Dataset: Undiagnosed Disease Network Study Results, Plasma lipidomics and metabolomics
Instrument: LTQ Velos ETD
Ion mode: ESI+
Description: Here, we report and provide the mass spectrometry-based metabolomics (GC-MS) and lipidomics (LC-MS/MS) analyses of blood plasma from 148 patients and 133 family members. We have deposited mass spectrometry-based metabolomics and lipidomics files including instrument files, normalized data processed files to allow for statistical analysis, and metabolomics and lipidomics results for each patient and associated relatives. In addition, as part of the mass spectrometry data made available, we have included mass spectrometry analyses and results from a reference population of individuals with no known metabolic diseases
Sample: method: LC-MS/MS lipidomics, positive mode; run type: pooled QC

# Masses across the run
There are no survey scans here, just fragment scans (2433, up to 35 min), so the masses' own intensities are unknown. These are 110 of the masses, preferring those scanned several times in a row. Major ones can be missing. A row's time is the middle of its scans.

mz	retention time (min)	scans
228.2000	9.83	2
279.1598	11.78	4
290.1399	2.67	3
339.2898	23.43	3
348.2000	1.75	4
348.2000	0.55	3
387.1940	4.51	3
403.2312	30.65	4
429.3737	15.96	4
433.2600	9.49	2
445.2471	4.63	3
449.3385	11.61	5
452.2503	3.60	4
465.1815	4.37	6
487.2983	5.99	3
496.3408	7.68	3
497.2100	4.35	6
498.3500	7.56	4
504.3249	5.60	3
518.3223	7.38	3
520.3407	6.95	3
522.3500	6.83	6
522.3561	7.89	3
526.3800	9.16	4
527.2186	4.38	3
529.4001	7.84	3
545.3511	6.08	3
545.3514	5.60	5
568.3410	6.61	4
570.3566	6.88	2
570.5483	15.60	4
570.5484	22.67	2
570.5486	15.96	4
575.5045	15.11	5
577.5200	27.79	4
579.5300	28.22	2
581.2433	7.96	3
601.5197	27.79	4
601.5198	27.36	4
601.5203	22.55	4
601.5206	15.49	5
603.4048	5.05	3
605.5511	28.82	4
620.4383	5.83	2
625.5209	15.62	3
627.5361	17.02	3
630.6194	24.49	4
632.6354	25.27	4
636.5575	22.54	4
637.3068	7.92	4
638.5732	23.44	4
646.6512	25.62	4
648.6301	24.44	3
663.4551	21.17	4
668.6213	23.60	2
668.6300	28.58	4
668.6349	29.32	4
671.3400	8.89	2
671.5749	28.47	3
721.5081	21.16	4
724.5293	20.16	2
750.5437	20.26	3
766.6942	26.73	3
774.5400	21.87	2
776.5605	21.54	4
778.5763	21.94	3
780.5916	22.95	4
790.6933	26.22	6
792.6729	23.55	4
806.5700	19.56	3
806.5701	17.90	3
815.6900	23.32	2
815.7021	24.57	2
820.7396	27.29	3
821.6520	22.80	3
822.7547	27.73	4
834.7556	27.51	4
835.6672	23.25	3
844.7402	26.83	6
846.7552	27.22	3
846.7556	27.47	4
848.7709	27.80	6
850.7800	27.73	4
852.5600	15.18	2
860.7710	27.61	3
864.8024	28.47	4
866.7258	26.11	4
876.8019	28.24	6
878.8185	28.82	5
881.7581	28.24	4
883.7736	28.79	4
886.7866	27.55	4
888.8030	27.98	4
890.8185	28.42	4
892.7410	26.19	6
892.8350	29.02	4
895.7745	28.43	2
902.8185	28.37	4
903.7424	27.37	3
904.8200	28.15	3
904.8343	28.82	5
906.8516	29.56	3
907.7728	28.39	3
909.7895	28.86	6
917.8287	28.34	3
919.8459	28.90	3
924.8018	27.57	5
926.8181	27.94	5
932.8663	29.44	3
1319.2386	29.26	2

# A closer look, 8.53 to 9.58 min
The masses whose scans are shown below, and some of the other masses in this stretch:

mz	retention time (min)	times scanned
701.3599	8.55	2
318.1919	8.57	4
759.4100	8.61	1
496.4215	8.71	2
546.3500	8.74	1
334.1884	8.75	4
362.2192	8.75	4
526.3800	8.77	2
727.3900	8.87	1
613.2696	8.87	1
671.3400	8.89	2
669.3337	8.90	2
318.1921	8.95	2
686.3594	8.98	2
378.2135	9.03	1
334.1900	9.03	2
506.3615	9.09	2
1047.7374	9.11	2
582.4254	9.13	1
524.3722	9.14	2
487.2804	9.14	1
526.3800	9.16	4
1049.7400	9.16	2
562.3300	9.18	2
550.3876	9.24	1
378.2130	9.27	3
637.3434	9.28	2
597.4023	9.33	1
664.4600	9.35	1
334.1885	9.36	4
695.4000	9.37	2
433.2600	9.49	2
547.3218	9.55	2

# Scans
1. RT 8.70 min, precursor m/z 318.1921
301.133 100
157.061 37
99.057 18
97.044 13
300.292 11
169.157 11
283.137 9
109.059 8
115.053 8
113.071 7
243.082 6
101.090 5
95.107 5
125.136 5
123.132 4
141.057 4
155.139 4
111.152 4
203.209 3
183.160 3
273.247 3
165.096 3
The ion is C15H28NO6+. This scan alone may not settle the call. Much of the strong signal is not assigned to this ion.

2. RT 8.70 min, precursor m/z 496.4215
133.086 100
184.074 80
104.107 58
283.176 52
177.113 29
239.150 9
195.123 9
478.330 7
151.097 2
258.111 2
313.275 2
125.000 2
Fragments with one fitting formula: 133.086 C6H13O3+, 104.107 C5H14NO+.

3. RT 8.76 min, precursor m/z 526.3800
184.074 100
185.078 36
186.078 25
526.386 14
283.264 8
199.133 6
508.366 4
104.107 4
Ion formula probably C26H55NO7P+. What was isolated is the M+2 isotope of that ion. Confidence 0.68.

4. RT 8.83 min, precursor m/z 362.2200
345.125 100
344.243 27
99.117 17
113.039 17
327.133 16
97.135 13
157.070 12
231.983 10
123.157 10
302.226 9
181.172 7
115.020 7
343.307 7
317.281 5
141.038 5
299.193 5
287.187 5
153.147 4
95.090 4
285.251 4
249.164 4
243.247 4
Fragments with one fitting formula: 113.039 C9H5+, 99.117 C7H15+.

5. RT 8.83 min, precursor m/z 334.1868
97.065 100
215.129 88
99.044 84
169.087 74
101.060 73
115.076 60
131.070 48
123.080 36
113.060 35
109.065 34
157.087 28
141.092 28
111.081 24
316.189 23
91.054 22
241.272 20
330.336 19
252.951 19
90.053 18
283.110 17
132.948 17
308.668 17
C15H28NO7+; most likely C15H24O7 as [M+NH4]+. No structure assigned. This scan alone may not settle the call. Confidence 0.71.

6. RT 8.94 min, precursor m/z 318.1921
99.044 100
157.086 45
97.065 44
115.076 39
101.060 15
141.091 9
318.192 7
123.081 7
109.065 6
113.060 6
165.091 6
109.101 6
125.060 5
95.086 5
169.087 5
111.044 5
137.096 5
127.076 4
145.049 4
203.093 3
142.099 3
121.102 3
Fragments: 157.086 C8H13O3+, 99.044 C5H7O2+. C15H28NO6+; most likely C15H24O6 as [M+NH4]+. No structure assigned. Confidence 0.87.
Ranked candidates for C15H24O6 [M+NH4]+: CC=COC1C(C2COC(C)(C)O2)OC2OC(C)(C)OC21 11% | other 89%

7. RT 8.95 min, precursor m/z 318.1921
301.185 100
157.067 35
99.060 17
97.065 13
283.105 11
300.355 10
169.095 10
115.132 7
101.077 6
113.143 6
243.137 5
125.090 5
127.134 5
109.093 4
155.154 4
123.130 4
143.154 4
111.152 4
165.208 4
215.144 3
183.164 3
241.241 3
The ion is C15H28NO6+. This scan alone may not settle the call. Much of the strong signal is not assigned to this ion.

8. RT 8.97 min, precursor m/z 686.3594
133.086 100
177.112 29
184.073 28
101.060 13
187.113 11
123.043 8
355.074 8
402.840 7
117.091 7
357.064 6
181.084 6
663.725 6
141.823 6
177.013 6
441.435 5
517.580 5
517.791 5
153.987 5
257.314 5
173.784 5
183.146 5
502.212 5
Fragments with one fitting formula: 133.086 C6H13O3+, 101.060 C5H9O2+.

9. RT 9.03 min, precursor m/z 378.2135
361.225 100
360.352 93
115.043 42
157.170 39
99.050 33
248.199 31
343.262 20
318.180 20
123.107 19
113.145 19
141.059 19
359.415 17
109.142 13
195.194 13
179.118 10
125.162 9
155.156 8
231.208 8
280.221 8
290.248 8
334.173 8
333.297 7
Fragments with one fitting formula: 157.170 C9H21N2+.

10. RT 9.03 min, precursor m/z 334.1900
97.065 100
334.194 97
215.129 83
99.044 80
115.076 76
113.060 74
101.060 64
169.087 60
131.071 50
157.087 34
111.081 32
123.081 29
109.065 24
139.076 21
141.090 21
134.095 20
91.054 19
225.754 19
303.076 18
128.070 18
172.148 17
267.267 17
Fragments with one fitting formula: 115.076 C6H11O2+, 113.060 C6H9O2+, 101.060 C5H9O2+, 99.044 C5H7O2+, 97.065 C6H9O+.

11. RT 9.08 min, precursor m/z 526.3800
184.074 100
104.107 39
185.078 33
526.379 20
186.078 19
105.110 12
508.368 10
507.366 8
Ion formula probably C26H55NO7P+. What was isolated is the M+2 isotope of that ion. Confidence 0.87.

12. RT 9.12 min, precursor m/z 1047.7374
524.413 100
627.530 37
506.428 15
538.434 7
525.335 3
The ion is C52H109N2O14P2+. This scan alone may not settle the call. Much of the strong signal is not assigned to this ion.

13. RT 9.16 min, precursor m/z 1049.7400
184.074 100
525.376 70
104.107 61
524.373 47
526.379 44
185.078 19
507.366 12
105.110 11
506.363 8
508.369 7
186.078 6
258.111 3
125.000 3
Ion formula probably C52H109N2O14P2+. What was isolated is the M+2 isotope of that ion.

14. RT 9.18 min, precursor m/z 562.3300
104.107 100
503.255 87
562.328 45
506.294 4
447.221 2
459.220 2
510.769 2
Fragment formulas: 503.255 C23H45KO7P+, 104.107 C5H14NO+. Tentatively the lipid LPC 18:0 (C26H54NO7P, [M+K]+). Confidence 0.55.

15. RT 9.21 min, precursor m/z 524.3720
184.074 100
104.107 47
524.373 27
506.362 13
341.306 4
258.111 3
Appears at about the same time as scan 14, and together they fit one molecule, C26H54NO7P, as [M+K]+ there and [M+H]+ here. Level 3: LPC 18:0 | C26H54NO7P | [M+H]+.

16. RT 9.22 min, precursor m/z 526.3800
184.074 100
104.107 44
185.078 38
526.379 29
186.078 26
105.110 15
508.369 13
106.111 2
Ion formula probably C26H55NO7P+. Confidence 0.88. Likely class: Glycerophospholipids. What was isolated is the M+2 isotope of that ion.

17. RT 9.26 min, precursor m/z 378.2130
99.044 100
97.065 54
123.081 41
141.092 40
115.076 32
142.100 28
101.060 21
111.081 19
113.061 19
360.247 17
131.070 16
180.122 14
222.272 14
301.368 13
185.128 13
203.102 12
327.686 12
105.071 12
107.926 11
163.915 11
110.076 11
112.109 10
Ion formula probably C17H32NO8+. This spectrum alone may not be enough to confirm it. Confidence 0.59.

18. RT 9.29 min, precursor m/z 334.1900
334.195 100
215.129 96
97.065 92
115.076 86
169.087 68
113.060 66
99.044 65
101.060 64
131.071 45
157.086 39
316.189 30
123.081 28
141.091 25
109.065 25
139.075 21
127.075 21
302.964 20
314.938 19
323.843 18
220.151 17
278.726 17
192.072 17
Fragments with one fitting formula: 169.087 C9H13O3+, 131.071 C6H11O3+, 115.076 C6H11O2+, 113.060 C6H9O2+, 97.065 C6H9O+.

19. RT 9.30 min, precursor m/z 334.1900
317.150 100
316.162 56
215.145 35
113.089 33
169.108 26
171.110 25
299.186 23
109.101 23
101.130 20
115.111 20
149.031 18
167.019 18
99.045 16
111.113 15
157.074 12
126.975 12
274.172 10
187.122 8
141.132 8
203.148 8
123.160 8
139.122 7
Fragments with one fitting formula: 169.108 C7H13N4O+, 109.101 C8H13+, 99.045 C5H7O2+.

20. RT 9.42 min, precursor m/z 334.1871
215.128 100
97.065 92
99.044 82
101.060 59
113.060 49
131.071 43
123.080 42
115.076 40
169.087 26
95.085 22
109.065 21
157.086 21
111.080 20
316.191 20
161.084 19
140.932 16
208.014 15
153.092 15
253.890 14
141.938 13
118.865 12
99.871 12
Ion formula probably C15H28NO7+. This spectrum alone may not be enough to confirm it. Confidence 0.79.

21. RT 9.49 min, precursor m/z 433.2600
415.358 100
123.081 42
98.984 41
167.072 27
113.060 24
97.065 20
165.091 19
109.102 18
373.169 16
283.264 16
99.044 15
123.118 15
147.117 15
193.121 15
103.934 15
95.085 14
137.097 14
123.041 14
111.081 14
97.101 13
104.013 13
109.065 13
Fragment formulas: 167.072 C9H11O3+, 123.081 C8H11O+, 113.060 C6H9O2+. Ion formula probably C25H37O6+.

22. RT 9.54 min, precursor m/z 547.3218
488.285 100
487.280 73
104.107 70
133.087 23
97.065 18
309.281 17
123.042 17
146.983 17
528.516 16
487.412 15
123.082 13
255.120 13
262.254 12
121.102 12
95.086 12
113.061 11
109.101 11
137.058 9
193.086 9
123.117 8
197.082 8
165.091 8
Fragments with one fitting formula: 133.087 C6H13O3+, 113.061 C6H9O2+, 104.107 C5H14NO+, 97.065 C6H9O+, 95.086 C7H11+.

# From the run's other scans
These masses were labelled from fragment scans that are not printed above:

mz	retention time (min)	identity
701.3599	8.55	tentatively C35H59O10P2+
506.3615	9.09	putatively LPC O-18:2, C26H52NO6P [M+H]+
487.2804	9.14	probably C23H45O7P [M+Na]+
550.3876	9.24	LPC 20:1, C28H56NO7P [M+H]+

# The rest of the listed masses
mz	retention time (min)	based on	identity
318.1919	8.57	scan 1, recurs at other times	probably C15H28NO6+ (the spectrum may be mixed) (perhaps background, or a peak's tail)
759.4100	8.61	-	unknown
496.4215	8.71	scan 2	unknown
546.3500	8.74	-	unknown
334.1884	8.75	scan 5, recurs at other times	probably C15H24O7 [M+NH4]+ (perhaps background, or a peak's tail)
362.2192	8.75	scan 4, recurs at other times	unknown (perhaps background, or a peak's tail)
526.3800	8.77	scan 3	perhaps an isotope peak of C26H55NO7P+
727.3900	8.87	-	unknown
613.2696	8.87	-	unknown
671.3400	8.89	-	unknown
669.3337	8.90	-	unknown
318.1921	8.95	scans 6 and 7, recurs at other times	probably C15H24O6 [M+NH4]+ (perhaps background, or a peak's tail)
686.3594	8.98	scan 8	unknown
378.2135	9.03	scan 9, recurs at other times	unknown (perhaps background, or a peak's tail)
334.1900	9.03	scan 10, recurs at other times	unknown (perhaps background, or a peak's tail)
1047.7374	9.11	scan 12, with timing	probably [2M+H]+ of the molecule that gives 524.3722 (LPC 18:0)
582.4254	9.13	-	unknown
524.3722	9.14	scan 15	LPC 18:0, C26H54NO7P [M+H]+
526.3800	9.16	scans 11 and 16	perhaps an isotope peak of C26H55NO7P+
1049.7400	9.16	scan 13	perhaps an isotope peak of C52H109N2O14P2+
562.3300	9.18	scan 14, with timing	probably [M+K]+ of the molecule that gives 524.3722 (LPC 18:0)
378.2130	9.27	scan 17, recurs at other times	tentatively C17H32NO8+ (perhaps background, or a peak's tail)
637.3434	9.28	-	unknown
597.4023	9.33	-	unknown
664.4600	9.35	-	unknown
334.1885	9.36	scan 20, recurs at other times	tentatively C15H28NO7+ (perhaps background, or a peak's tail)
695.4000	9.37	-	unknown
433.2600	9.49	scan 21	tentatively C25H37O6+
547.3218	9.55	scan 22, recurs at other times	unknown (perhaps background, or a peak's tail)

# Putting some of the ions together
- At 9.14 min, 3 masses probably come from one molecule, LPC 18:0 (C26H54NO7P): 524.3722 [M+H]+, 562.3300 [M+K]+ and 1047.7374 [2M+H]+.